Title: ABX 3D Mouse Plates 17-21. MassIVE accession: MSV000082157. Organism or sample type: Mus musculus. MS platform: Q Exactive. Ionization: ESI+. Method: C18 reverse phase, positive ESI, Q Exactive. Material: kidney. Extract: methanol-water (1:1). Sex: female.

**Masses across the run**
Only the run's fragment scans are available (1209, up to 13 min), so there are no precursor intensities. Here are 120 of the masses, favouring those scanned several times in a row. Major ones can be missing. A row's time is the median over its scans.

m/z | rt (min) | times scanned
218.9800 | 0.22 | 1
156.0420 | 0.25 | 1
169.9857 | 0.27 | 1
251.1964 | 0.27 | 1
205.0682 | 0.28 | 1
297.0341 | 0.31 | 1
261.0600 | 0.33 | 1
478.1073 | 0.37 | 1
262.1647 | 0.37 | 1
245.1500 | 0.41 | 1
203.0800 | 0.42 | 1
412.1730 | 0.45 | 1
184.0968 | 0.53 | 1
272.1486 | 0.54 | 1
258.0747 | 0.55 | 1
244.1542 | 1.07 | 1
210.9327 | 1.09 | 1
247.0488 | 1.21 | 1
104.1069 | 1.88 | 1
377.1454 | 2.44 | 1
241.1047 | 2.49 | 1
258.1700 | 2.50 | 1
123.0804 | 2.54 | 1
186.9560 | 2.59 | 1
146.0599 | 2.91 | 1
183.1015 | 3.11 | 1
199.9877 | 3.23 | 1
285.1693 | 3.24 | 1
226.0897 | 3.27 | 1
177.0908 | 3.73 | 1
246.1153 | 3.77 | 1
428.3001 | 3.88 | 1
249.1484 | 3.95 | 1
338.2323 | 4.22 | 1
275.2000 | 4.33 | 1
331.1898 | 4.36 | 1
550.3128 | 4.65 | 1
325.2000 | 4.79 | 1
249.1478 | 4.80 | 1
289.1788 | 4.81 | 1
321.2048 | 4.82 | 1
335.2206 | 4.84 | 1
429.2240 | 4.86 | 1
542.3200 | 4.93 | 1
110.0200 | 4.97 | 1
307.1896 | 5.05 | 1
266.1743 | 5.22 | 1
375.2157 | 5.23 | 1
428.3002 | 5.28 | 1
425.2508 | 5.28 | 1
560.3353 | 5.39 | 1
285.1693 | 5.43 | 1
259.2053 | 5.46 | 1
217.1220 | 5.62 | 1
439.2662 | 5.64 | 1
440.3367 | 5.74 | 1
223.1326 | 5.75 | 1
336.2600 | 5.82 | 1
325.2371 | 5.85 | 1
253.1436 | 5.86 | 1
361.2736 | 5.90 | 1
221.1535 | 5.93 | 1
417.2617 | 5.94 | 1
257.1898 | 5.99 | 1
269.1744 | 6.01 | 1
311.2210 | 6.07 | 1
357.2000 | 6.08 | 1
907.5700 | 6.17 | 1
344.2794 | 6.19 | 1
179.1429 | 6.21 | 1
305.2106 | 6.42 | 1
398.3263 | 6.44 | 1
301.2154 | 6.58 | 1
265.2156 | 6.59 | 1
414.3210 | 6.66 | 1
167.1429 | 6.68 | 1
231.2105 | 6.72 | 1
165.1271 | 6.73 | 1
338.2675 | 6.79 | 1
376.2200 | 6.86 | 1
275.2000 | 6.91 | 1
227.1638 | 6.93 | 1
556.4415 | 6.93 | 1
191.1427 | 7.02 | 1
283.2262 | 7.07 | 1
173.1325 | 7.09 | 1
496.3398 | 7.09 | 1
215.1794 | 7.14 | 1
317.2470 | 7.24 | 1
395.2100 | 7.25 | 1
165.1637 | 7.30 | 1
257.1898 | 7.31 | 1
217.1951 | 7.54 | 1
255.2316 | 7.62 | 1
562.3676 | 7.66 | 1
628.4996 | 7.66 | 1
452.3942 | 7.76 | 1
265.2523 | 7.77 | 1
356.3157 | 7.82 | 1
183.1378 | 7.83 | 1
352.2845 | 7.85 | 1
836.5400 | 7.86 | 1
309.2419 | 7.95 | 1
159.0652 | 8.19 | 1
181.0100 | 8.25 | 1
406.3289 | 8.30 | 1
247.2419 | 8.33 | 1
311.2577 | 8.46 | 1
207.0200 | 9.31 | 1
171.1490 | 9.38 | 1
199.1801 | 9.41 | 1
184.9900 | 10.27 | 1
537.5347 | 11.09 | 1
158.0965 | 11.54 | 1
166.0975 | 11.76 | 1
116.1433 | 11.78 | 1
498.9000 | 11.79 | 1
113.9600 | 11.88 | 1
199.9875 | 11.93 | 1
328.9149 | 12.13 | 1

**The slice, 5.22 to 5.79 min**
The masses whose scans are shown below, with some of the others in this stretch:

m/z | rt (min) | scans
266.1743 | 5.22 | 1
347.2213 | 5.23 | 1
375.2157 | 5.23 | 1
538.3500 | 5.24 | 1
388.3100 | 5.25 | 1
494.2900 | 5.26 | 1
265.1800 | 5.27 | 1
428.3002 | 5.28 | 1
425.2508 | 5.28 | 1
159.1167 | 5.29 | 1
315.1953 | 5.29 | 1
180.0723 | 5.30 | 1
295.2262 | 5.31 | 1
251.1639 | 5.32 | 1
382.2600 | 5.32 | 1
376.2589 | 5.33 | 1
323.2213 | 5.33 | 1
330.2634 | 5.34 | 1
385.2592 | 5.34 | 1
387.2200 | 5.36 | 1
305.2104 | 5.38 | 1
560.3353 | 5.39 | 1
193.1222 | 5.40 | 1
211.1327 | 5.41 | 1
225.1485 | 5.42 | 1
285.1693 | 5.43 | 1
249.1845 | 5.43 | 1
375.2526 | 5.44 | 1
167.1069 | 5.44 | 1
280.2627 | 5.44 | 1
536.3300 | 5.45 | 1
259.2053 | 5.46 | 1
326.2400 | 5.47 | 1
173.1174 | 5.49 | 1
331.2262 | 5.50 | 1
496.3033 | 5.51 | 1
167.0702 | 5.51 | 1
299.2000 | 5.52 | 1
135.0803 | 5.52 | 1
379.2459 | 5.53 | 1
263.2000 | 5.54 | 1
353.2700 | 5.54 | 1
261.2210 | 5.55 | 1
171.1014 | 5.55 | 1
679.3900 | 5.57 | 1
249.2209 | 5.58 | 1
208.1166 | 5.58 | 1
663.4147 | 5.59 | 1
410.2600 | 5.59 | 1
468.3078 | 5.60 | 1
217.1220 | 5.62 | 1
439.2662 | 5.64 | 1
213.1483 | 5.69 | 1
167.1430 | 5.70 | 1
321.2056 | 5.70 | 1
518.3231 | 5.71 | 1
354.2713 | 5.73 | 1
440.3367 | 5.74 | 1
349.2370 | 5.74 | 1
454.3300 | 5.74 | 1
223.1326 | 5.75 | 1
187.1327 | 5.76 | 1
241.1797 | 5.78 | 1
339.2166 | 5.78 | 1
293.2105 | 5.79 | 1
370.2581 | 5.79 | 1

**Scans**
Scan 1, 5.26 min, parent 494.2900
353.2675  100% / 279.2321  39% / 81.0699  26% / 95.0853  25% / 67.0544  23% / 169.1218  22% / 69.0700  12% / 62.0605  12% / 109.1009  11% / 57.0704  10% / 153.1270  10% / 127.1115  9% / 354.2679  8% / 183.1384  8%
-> [M+H]+ of PE 18:1, C23H44NO8P.
Annotated peaks: m/z 353.2675 C21H37O4+ (C2H8NO4P lost); m/z 279.2321 C18H31O2+; m/z 183.1384 C11H19O2+; m/z 169.1218 C10H17O2+; m/z 153.1270 C10H17O+; m/z 127.1115 C8H15O+; m/z 109.1009 C8H13+; m/z 95.0853 C7H11+; m/z 81.0699 C6H9+; m/z 69.0700 C5H9+; m/z 67.0544 C5H7+; m/z 62.0605 C2H8NO+; m/z 57.0704 C4H9+

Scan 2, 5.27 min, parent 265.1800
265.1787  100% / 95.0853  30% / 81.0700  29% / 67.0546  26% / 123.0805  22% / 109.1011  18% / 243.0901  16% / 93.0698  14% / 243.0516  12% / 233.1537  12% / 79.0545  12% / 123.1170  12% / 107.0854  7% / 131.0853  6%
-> Ion formula C16H25O3+; adduct and structure open.
Annotated peaks: m/z 265.1787 precursor; m/z 233.1537 C15H21O2+ (CH4O lost); m/z 131.0853 C10H11+ (C6H14O3 lost); m/z 123.1170 C9H15+ (C7H10O3 lost); m/z 123.0805 C8H11O+ (C8H14O2 lost); m/z 109.1011 C8H13+ (C8H12O3 lost); m/z 107.0854 C8H11+ (C8H14O3 lost); m/z 95.0853 C7H11+ (C9H14O3 lost); m/z 93.0698 C7H9+ (C9H16O3 lost); m/z 81.0700 C6H9+ (C10H16O3 lost); m/z 79.0545 C6H7+ (C10H18O3 lost); m/z 67.0546 C5H7+ (C11H18O3 lost)

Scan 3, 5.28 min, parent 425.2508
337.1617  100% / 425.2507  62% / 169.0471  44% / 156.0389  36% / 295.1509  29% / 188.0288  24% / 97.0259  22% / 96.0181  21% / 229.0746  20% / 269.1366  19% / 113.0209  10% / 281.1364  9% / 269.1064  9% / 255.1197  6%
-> Ion C21H38NaO7+, likely [M+Na]+ of C21H38O7; structure open.
Annotated peaks: m/z 425.2507 precursor; m/z 337.1617 C16H26NaO6+ (C5H12O lost); m/z 295.1509 C14H24NaO5+ (C7H14O2 lost); m/z 281.1364 C13H22NaO5+ (C8H16O2 lost); m/z 269.1366 C12H22NaO5+ (C9H16O2 lost); m/z 255.1197 C11H20NaO5+ (C10H18O2 lost); m/z 169.0471 C6H10NaO4+; m/z 113.0209 C3H6NaO3+; m/z 97.0259 C3H6NaO2+

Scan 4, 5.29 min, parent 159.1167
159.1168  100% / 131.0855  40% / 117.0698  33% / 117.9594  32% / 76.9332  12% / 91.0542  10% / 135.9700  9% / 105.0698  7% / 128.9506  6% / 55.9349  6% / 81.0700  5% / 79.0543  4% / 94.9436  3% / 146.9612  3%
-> Ion formula C12H15+; adduct and structure open.
Annotated peaks: m/z 159.1168 precursor; m/z 131.0855 C10H11+ (C2H4 lost); m/z 117.0698 C9H9+ (C3H6 lost); m/z 105.0698 C8H9+ (C4H6 lost); m/z 91.0542 C7H7+ (C5H8 lost); m/z 81.0700 C6H9+ (C6H6 lost); m/z 79.0543 C6H7+ (C6H8 lost)

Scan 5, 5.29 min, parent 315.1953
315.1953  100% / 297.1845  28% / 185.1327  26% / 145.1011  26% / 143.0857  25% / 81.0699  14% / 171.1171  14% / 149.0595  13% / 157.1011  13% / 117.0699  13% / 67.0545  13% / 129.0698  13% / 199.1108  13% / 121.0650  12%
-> Ion formula C20H27O3+; adduct and structure open.
Chance of each structure for C20H28O4 [M+H-H2O]+: CCCCCC(=O)C=CC1C=CC(=O)C1CC=CCCCC(=O)O, p=0.16; not listed, p=0.84
Annotated peaks: m/z 315.1953 precursor; m/z 297.1845 C20H25O2+ (H2O lost); m/z 199.1108 C14H15O+ (C6H12O2 lost); m/z 185.1327 C14H17+ (C6H10O3 lost); m/z 171.1171 C13H15+ (C7H12O3 lost); m/z 157.1011 C12H13+ (C8H14O3 lost); m/z 149.0595 C9H9O2+ (C11H18O lost); m/z 145.1011 C11H13+ (C9H14O3 lost); m/z 143.0857 C11H11+ (C9H16O3 lost); m/z 129.0698 C10H9+ (C10H18O3 lost); m/z 121.0650 C8H9O+ (C12H18O2 lost); m/z 117.0699 C9H9+ (C11H18O3 lost); m/z 81.0699 C6H9+; m/z 67.0545 C5H7+

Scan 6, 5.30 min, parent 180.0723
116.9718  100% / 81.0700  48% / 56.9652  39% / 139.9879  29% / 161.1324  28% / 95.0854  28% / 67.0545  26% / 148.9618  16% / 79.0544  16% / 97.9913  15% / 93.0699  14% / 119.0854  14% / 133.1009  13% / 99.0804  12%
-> By mass alone: 119.0854 C9H11+. No formula scored well. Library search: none.

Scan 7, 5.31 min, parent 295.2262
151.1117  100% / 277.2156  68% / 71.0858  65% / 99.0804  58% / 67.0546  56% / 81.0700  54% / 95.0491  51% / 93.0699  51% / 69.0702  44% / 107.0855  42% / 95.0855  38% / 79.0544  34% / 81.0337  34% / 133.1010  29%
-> Ion formula C18H31O3+; adduct and structure open.
Annotated peaks: m/z 277.2156 C18H29O2+ (H2O lost); m/z 151.1117 C10H15O+ (C8H16O2 lost); m/z 133.1010 C10H13+ (C8H18O3 lost); m/z 107.0855 C8H11+ (C10H20O3 lost); m/z 99.0804 C6H11O+ (C12H20O2 lost); m/z 95.0855 C7H11+; m/z 95.0491 C6H7O+; m/z 93.0699 C7H9+; m/z 81.0700 C6H9+; m/z 81.0337 C5H5O+; m/z 79.0544 C6H7+; m/z 71.0858 C5H11+; m/z 69.0702 C5H9+; m/z 67.0546 C5H7+

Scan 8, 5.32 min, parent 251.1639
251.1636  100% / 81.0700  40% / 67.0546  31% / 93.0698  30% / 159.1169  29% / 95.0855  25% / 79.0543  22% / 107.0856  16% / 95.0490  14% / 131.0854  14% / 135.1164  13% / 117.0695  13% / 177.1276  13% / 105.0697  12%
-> Ion formula C15H23O3+; adduct and structure open.
Annotated peaks: m/z 251.1636 precursor; m/z 177.1276 C12H17O+ (C3H6O2 lost); m/z 159.1169 C12H15+ (C3H8O3 lost); m/z 135.1164 C10H15+ (C5H8O3 lost); m/z 131.0854 C10H11+ (C5H12O3 lost); m/z 117.0695 C9H9+ (C6H14O3 lost); m/z 107.0856 C8H11+ (C7H12O3 lost); m/z 105.0697 C8H9+ (C7H14O3 lost); m/z 95.0855 C7H11+ (C8H12O3 lost); m/z 95.0490 C6H7O+ (C9H16O2 lost); m/z 93.0698 C7H9+ (C8H14O3 lost); m/z 81.0700 C6H9+ (C9H14O3 lost); m/z 79.0543 C6H7+ (C9H16O3 lost); m/z 67.0546 C5H7+ (C10H16O3 lost)

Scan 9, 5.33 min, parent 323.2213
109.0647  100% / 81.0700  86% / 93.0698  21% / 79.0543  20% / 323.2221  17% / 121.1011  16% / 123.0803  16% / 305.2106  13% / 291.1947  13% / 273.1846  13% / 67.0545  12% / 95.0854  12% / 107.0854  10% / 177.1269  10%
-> Ion formula C19H31O4+; adduct and structure open.
Chance of each structure for C19H30O4 [M+H]+: CCC1=C(C=CC(O)CCCCCCCC(=O)OC)CCC1=O, p=0.06; CCC1C=CC(=O)C1C=CC(O)CCCCCCCC(=O)OC, p=0.04; not listed, p=0.90
Annotated peaks: m/z 323.2221 precursor; m/z 305.2106 C19H29O3+ (H2O lost); m/z 291.1947 C18H27O3+ (CH4O lost); m/z 273.1846 C18H25O2+; m/z 177.1269 C12H17O+ (C7H14O3 lost); m/z 123.0803 C8H11O+; m/z 121.1011 C9H13+; m/z 109.0647 C7H9O+; m/z 107.0854 C8H11+; m/z 95.0854 C7H11+; m/z 93.0698 C7H9+; m/z 81.0700 C6H9+; m/z 79.0543 C6H7+; m/z 67.0545 C5H7+

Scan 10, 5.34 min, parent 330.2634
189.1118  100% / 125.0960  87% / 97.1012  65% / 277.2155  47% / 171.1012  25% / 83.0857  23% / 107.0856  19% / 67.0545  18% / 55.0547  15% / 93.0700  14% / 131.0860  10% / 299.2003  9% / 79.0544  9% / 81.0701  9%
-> Ion formula C18H36NO4+; adduct and structure open. Likely class: Fatty Acyls.
Annotated peaks: m/z 277.2155 C18H29O2+ (2 H2O + NH3 lost); m/z 189.1118 C9H17O4+ (C9H19N lost); m/z 171.1012 C9H15O3+ (C9H21NO lost); m/z 131.0860 C10H11+; m/z 125.0960 C8H13O+; m/z 107.0856 C8H11+; m/z 97.1012 C7H13+; m/z 93.0700 C7H9+; m/z 83.0857 C6H11+; m/z 81.0701 C6H9+; m/z 79.0544 C6H7+; m/z 67.0545 C5H7+; m/z 55.0547 C4H7+

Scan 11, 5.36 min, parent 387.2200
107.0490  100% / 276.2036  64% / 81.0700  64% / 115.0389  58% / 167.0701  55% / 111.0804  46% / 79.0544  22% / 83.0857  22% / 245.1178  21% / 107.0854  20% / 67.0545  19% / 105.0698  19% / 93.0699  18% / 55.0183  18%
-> By mass alone: 115.0389 C5H7O3+, 111.0804 C7H11O+, 107.0854 C8H11+, 107.0490 C7H7O+, 105.0698 C8H9+, 93.0699 C7H9+, 83.0857 C6H11+, 81.0700 C6H9+, 79.0544 C6H7+, 67.0545 C5H7+, 55.0183 C3H3O+. No formula scored well. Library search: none.

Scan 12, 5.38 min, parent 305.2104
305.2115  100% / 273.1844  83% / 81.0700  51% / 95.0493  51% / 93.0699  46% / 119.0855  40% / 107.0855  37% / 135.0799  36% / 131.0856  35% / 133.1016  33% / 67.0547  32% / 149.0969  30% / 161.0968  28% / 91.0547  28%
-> Ion formula C19H29O3+; adduct and structure open.
Annotated peaks: m/z 305.2115 precursor; m/z 273.1844 C18H25O2+ (CH4O lost); m/z 161.0968 C11H13O+ (C8H16O2 lost); m/z 149.0969 C10H13O+ (C9H16O2 lost); m/z 135.0799 C9H11O+ (C10H18O2 lost); m/z 133.1016 C10H13+ (C9H16O3 lost); m/z 131.0856 C10H11+ (C9H18O3 lost); m/z 119.0855 C9H11+ (C10H18O3 lost); m/z 107.0855 C8H11+ (C11H18O3 lost); m/z 95.0493 C6H7O+; m/z 93.0699 C7H9+; m/z 91.0547 C7H7+; m/z 81.0700 C6H9+; m/z 67.0547 C5H7+

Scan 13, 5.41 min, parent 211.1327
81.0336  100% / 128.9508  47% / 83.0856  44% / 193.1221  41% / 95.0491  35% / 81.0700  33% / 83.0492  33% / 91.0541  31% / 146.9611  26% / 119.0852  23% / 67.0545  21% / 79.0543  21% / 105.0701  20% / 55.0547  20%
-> Ion C12H19O3+, likely [M+H]+ of C12H18O3; structure open.
Chance of each structure for C12H18O3 [M+H]+: 2-furan-octanoic acid, O=C(O)CCCCCCCc1ccco1, p=0.44; not listed, p=0.56
Annotated peaks: m/z 193.1221 C12H17O2+ (H2O lost); m/z 119.0852 C9H11+ (C3H8O3 lost); m/z 105.0701 C8H9+ (C4H10O3 lost); m/z 95.0491 C6H7O+ (C6H12O2 lost); m/z 91.0541 C7H7+ (C5H12O3 lost); m/z 83.0856 C6H11+ (C6H8O3 lost); m/z 83.0492 C5H7O+ (C7H12O2 lost); m/z 81.0700 C6H9+ (C6H10O3 lost); m/z 81.0336 C5H5O+ (C7H14O2 lost); m/z 79.0543 C6H7+ (C6H12O3 lost); m/z 67.0545 C5H7+ (C7H12O3 lost); m/z 55.0547 C4H7+ (C8H12O3 lost)

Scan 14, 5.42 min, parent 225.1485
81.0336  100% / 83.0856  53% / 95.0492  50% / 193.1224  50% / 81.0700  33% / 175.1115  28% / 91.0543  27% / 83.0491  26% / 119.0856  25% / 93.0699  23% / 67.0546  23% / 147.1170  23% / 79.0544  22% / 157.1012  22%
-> Ion C13H21O3+, likely [M+H]+ of C13H20O3; structure open.
Chance of each structure for C13H20O3 [M+H]+: methyl 8-(furan-2-yl)octanoate, COC(=O)CCCCCCCc1ccco1, p=0.28; 1-(furan-2-yl)-6-methoxy-6-methylheptan-3-one, COC(C)(C)CCC(=O)CCc1ccco1, p=0.04; not listed, p=0.68
Annotated peaks: m/z 193.1224 C12H17O2+ (CH4O lost); m/z 175.1115 C12H15O+; m/z 157.1012 C12H13+; m/z 147.1170 C11H15+ (C2H6O3 lost); m/z 119.0856 C9H11+ (C4H10O3 lost); m/z 95.0492 C6H7O+ (C7H14O2 lost); m/z 93.0699 C7H9+ (C6H12O3 lost); m/z 91.0543 C7H7+ (C6H14O3 lost); m/z 83.0856 C6H11+ (C7H10O3 lost); m/z 83.0491 C5H7O+ (C8H14O2 lost); m/z 81.0700 C6H9+ (C7H12O3 lost); m/z 81.0336 C5H5O+ (C8H16O2 lost); m/z 79.0544 C6H7+ (C7H14O3 lost); m/z 67.0546 C5H7+ (C8H14O3 lost)

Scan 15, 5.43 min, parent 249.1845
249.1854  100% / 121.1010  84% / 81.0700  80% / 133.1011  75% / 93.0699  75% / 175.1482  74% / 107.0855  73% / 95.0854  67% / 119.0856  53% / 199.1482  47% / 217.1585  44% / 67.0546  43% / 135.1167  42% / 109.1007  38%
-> Ion formula C16H25O2+; adduct and structure open.
Annotated peaks: m/z 249.1854 precursor; m/z 217.1585 C15H21O+ (CH4O lost); m/z 199.1482 C15H19+; m/z 175.1482 C13H19+ (C3H6O2 lost); m/z 135.1167 C10H15+ (C6H10O2 lost); m/z 133.1011 C10H13+ (C6H12O2 lost); m/z 121.1010 C9H13+ (C7H12O2 lost); m/z 119.0856 C9H11+ (C7H14O2 lost); m/z 109.1007 C8H13+ (C8H12O2 lost); m/z 107.0855 C8H11+ (C8H14O2 lost); m/z 95.0854 C7H11+ (C9H14O2 lost); m/z 93.0699 C7H9+ (C9H16O2 lost); m/z 81.0700 C6H9+ (C10H16O2 lost); m/z 67.0546 C5H7+ (C11H18O2 lost)

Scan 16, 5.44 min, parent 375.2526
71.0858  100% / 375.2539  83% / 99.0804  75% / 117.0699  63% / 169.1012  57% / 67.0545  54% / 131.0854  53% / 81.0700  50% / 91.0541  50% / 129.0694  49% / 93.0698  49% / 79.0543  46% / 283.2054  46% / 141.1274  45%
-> Ion formula C23H35O4+; adduct and structure open.
Annotated peaks: m/z 375.2539 precursor; m/z 283.2054 C20H27O+ (C3H8O3 lost); m/z 169.1012 C13H13+; m/z 141.1274 C9H17O+; m/z 131.0854 C10H11+; m/z 129.0694 C10H9+; m/z 117.0699 C9H9+; m/z 99.0804 C6H11O+; m/z 93.0698 C7H9+; m/z 91.0541 C7H7+; m/z 81.0700 C6H9+; m/z 79.0543 C6H7+; m/z 71.0858 C5H11+; m/z 67.0545 C5H7+

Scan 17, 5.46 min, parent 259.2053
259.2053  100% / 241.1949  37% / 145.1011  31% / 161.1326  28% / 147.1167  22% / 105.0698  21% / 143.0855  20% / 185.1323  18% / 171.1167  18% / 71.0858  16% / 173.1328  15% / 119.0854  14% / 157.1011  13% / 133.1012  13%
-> Ion formula C18H27O+; adduct and structure open. Likely class: Fatty Acyls.
Annotated peaks: m/z 259.2053 precursor; m/z 241.1949 C18H25+ (H2O lost); m/z 185.1323 C14H17+ (C4H10O lost); m/z 173.1328 C13H17+ (C5H10O lost); m/z 171.1167 C13H15+ (C5H12O lost); m/z 161.1326 C12H17+ (C6H10O lost); m/z 157.1011 C12H13+ (C6H14O lost); m/z 147.1167 C11H15+ (C7H12O lost); m/z 145.1011 C11H13+ (C7H14O lost); m/z 143.0855 C11H11+ (C7H16O lost); m/z 133.1012 C10H13+ (C8H14O lost); m/z 119.0854 C9H11+ (C9H16O lost); m/z 105.0698 C8H9+ (C10H18O lost); m/z 71.0858 C5H11+ (C13H16O lost)

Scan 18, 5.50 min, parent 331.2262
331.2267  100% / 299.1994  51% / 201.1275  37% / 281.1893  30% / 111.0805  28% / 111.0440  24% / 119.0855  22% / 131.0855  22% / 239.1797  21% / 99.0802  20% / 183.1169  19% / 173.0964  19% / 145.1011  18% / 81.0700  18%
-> Ion formula C21H31O3+; adduct and structure open.
Annotated peaks: m/z 331.2267 precursor; m/z 299.1994 C20H27O2+ (CH4O lost); m/z 281.1893 C20H25O+; m/z 239.1797 C18H23+ (C3H8O3 lost); m/z 201.1275 C14H17O+ (C7H14O2 lost); m/z 183.1169 C14H15+ (C7H16O3 lost); m/z 173.0964 C12H13O+ (C9H18O2 lost); m/z 145.1011 C11H13+ (C10H18O3 lost); m/z 131.0855 C10H11+; m/z 119.0855 C9H11+; m/z 111.0805 C7H11O+; m/z 111.0440 C6H7O2+; m/z 99.0802 C6H11O+; m/z 81.0700 C6H9+

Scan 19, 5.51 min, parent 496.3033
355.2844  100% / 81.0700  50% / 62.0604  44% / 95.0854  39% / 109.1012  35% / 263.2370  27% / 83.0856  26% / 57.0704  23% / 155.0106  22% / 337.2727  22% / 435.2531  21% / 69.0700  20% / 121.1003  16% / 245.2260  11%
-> Ion formula C23H47NO8P+; adduct and structure open. Likely class: Glycerophospholipids.
Annotated peaks: m/z 355.2844 C21H39O4+ (C2H8NO4P lost); m/z 337.2727 C21H37O3+; m/z 263.2370 C18H31O+; m/z 245.2260 C18H29+; m/z 155.0106 C3H8O5P+; m/z 121.1003 C9H13+; m/z 109.1012 C8H13+; m/z 95.0854 C7H11+; m/z 83.0856 C6H11+; m/z 81.0700 C6H9+; m/z 69.0700 C5H9+; m/z 62.0604 C2H8NO+; m/z 57.0704 C4H9+

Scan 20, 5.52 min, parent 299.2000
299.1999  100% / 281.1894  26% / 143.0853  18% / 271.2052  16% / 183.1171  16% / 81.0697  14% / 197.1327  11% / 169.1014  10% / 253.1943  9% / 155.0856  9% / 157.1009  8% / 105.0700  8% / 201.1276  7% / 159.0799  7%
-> Ion formula C20H27O2+; adduct and structure open.
Annotated peaks: m/z 299.1999 precursor; m/z 281.1894 C20H25O+ (H2O lost); m/z 271.2052 C19H27O+ (CO lost); m/z 253.1943 C19H25+ (CH2O2 lost); m/z 201.1276 C14H17O+ (C6H10O lost); m/z 197.1327 C15H17+ (C5H10O2 lost); m/z 183.1171 C14H15+ (C6H12O2 lost); m/z 169.1014 C13H13+ (C7H14O2 lost); m/z 159.0799 C11H11O+ (C9H16O lost); m/z 157.1009 C12H13+ (C8H14O2 lost); m/z 155.0856 C12H11+ (C8H16O2 lost); m/z 143.0853 C11H11+ (C9H16O2 lost); m/z 105.0700 C8H9+ (C12H18O2 lost); m/z 81.0697 C6H9+

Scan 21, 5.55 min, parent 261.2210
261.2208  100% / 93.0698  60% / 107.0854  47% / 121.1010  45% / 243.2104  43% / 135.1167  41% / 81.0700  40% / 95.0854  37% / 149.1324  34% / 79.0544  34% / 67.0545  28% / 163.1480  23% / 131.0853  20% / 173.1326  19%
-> Ion formula C18H29O+; adduct and structure open.
Annotated peaks: m/z 261.2208 precursor; m/z 243.2104 C18H27+ (H2O lost); m/z 173.1326 C13H17+ (C5H12O lost); m/z 163.1480 C12H19+ (C6H10O lost); m/z 149.1324 C11H17+ (C7H12O lost); m/z 135.1167 C10H15+ (C8H14O lost); m/z 131.0853 C10H11+ (C8H18O lost); m/z 121.1010 C9H13+ (C9H16O lost); m/z 107.0854 C8H11+ (C10H18O lost); m/z 95.0854 C7H11+ (C11H18O lost); m/z 93.0698 C7H9+ (C11H20O lost); m/z 81.0700 C6H9+ (C12H20O lost); m/z 79.0544 C6H7+ (C12H22O lost); m/z 67.0545 C5H7+ (C13H22O lost)

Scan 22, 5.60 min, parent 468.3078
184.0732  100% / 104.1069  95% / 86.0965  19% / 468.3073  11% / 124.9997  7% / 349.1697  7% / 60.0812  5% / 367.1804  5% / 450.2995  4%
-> Lipid: LPC 14:0 (C22H46NO7P, [M+H]+).
Annotated peaks: m/z 468.3073 precursor; m/z 184.0732 C5H15NO4P+; m/z 124.9997 C2H6O4P+; m/z 104.1069 C5H14NO+; m/z 86.0965 C5H12N+; m/z 60.0812 C3H10N+

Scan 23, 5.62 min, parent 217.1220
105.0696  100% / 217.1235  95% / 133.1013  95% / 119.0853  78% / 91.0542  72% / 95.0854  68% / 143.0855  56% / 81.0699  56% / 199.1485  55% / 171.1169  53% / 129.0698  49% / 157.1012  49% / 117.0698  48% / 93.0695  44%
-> Ion formula C14H17O2+; adduct and structure open.
Annotated peaks: m/z 217.1235 precursor; m/z 171.1169 C13H15+ (CH2O2 lost); m/z 157.1012 C12H13+ (C2H4O2 lost); m/z 143.0855 C11H11+ (C3H6O2 lost); m/z 133.1013 C10H13+ (C4H4O2 lost); m/z 129.0698 C10H9+ (C4H8O2 lost); m/z 119.0853 C9H11+ (C5H6O2 lost); m/z 117.0698 C9H9+ (C5H8O2 lost); m/z 105.0696 C8H9+ (C6H8O2 lost); m/z 95.0854 C7H11+ (C7H6O2 lost); m/z 93.0695 C7H9+ (C7H8O2 lost); m/z 91.0542 C7H7+ (C7H10O2 lost); m/z 81.0699 C6H9+ (C8H8O2 lost)

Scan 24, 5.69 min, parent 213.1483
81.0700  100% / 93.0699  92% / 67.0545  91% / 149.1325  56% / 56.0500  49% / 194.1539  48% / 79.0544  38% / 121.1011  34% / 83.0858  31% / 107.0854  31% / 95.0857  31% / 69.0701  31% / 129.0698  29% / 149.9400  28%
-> Ion formula C12H21O3+; adduct and structure open.
Chance of each structure for C12H22O4 [M+H-H2O]+: Dodecanedioic acid, O=C(O)CCCCCCCCCCC(=O)O, p=0.13; not listed, p=0.87
Annotated peaks: m/z 149.1325 C11H17+ (CH2O2 + H2O lost); m/z 129.0698 C10H9+; m/z 121.1011 C9H13+ (C3H8O3 lost); m/z 107.0854 C8H11+ (C4H10O3 lost); m/z 95.0857 C7H11+ (C5H10O3 lost); m/z 93.0699 C7H9+ (C5H12O3 lost); m/z 83.0858 C6H11+ (C6H10O3 lost); m/z 81.0700 C6H9+ (C6H12O3 lost); m/z 79.0544 C6H7+ (C6H14O3 lost); m/z 69.0701 C5H9+ (C7H12O3 lost); m/z 67.0545 C5H7+ (C7H14O3 lost)

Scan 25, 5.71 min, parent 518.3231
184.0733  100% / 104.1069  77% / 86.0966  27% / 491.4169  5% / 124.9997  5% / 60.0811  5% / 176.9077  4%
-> [M+H]+ of LPC 18:3, C26H48NO7P (rule-based lipid annotation).
Annotated peaks: m/z 184.0733 C5H15NO4P+; m/z 124.9997 C2H6O4P+; m/z 104.1069 C5H14NO+; m/z 86.0966 C5H12N+; m/z 60.0811 C3H10N+

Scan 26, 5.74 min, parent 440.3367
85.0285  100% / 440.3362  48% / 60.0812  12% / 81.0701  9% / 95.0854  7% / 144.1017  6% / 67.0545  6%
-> CAR 18:2;O, C25H45NO5, [M+H]+; acylcarnitine by its class-specific fragments.
Annotated peaks: m/z 440.3362 precursor; m/z 144.1017 C7H14NO2+; m/z 95.0854 C7H11+; m/z 85.0285 C4H5O2+; m/z 81.0701 C6H9+; m/z 67.0545 C5H7+; m/z 60.0812 C3H10N+

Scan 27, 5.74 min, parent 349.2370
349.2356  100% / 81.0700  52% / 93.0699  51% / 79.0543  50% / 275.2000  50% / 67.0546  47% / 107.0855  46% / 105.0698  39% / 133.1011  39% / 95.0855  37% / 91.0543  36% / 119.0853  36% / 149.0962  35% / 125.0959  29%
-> Ion formula C21H33O4+; adduct and structure open.
Annotated peaks: m/z 349.2356 precursor; m/z 275.2000 C18H27O2+ (C3H6O2 lost); m/z 149.0962 C10H13O+; m/z 133.1011 C10H13+; m/z 125.0959 C8H13O+; m/z 119.0853 C9H11+; m/z 107.0855 C8H11+; m/z 105.0698 C8H9+; m/z 95.0855 C7H11+; m/z 93.0699 C7H9+; m/z 91.0543 C7H7+; m/z 81.0700 C6H9+; m/z 79.0543 C6H7+; m/z 67.0546 C5H7+

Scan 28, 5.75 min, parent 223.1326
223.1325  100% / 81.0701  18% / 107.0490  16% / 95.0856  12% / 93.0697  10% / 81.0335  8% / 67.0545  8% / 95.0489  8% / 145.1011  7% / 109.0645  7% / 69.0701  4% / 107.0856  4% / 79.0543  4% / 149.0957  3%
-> Ion formula C13H19O3+; adduct and structure open.
Annotated peaks: m/z 223.1325 precursor; m/z 149.0957 C10H13O+ (C3H6O2 lost); m/z 145.1011 C11H13+ (C2H6O3 lost); m/z 109.0645 C7H9O+ (C6H10O2 lost); m/z 107.0856 C8H11+ (C5H8O3 lost); m/z 107.0490 C7H7O+ (C6H12O2 lost); m/z 95.0856 C7H11+ (C6H8O3 lost); m/z 95.0489 C6H7O+ (C7H12O2 lost); m/z 93.0697 C7H9+ (C6H10O3 lost); m/z 81.0701 C6H9+ (C7H10O3 lost); m/z 81.0335 C5H5O+ (C8H14O2 lost); m/z 79.0543 C6H7+ (C7H12O3 lost); m/z 69.0701 C5H9+ (C8H10O3 lost); m/z 67.0545 C5H7+ (C8H12O3 lost)

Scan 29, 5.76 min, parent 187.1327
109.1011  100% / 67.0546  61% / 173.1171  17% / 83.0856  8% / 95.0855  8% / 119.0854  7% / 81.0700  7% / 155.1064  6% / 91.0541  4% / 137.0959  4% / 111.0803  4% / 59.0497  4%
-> Ion C10H19O3+, likely [M+H]+ of C10H18O3; structure open.
Chance of each structure for C10H18O3 [M+H]+: Methyl 9-oxononanoate, COC(=O)CCCCCCCC=O, p=0.18; not listed, p=0.82
Annotated peaks: m/z 173.1171 C9H17O3+ (CH2 lost); m/z 155.1064 C9H15O2+ (CH4O lost); m/z 137.0959 C9H13O+; m/z 119.0854 C9H11+; m/z 111.0803 C7H11O+ (C3H8O2 lost); m/z 109.1011 C8H13+ (C2H6O3 lost); m/z 95.0855 C7H11+ (C3H8O3 lost); m/z 91.0541 C7H7+; m/z 83.0856 C6H11+ (C4H8O3 lost); m/z 81.0700 C6H9+ (C4H10O3 lost); m/z 67.0546 C5H7+ (C5H12O3 lost); m/z 59.0497 C3H7O+ (C7H12O2 lost)

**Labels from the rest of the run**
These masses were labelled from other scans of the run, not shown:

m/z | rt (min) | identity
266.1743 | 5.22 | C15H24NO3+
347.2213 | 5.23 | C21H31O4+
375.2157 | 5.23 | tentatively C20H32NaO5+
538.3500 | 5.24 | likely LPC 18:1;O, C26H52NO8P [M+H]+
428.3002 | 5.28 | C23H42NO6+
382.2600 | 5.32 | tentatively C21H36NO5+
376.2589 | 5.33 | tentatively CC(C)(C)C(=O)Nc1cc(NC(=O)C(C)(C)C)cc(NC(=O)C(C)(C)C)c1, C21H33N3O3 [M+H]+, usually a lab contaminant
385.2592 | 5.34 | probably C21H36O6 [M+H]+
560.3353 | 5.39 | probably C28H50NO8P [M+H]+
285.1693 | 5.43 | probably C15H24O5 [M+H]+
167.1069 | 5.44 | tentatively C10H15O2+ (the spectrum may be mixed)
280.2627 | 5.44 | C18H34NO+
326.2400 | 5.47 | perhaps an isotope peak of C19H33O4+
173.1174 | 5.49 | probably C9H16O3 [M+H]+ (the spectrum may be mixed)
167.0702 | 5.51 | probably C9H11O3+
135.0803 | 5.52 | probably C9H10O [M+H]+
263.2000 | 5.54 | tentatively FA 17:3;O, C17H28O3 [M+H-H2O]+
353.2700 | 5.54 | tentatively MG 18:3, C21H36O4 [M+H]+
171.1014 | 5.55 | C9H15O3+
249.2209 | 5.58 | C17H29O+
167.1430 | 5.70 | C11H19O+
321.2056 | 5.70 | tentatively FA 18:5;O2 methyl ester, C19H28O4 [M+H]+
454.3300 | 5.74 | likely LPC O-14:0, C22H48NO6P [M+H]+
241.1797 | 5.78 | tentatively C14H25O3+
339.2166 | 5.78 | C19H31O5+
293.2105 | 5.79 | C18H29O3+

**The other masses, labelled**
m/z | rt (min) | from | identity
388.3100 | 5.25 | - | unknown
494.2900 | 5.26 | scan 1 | PE 18:1, C23H44NO8P [M+H]+
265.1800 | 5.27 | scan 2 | C16H25O3+
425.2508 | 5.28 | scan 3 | probably C21H38O7 [M+Na]+
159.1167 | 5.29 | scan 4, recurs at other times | C12H15+ (perhaps background, or a peak's tail)
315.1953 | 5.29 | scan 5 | C20H27O3+
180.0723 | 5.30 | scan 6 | unknown
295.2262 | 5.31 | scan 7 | C18H31O3+
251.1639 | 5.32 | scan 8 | C15H23O3+
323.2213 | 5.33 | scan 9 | C19H31O4+
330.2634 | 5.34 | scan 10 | C18H36NO4+
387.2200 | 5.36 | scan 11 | unknown
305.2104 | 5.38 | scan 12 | C19H29O3+
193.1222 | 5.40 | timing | probably [M+H-H2O]+ of the molecule that gives 211.1327 (C12H18O3)
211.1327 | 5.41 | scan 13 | probably C12H18O3 [M+H]+
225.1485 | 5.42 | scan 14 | probably C13H20O3 [M+H]+
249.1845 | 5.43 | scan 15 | C16H25O2+
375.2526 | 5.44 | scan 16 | C23H35O4+
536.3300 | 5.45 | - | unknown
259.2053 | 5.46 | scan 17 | C18H27O+
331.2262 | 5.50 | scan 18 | C21H31O3+
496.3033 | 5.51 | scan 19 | C23H47NO8P+
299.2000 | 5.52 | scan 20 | C20H27O2+
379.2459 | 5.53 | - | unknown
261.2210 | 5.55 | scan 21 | C18H29O+
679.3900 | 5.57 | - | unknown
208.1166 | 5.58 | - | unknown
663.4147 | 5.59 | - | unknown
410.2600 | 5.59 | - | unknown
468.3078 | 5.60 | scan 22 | LPC 14:0, C22H46NO7P [M+H]+
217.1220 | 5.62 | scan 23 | C14H17O2+
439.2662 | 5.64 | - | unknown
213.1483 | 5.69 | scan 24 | C12H21O3+
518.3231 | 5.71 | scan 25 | LPC 18:3, C26H48NO7P [M+H]+
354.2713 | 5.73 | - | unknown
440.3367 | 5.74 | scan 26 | CAR 18:2;O, C25H45NO5 [M+H]+
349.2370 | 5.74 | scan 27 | C21H33O4+
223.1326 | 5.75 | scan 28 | C13H19O3+
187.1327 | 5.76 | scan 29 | probably C10H18O3 [M+H]+
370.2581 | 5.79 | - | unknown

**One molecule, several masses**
- At 5.41 min, 2 masses probably come from one molecule, C12H18O3: 211.1327 [M+H]+ and 193.1222 [M+H-H2O]+.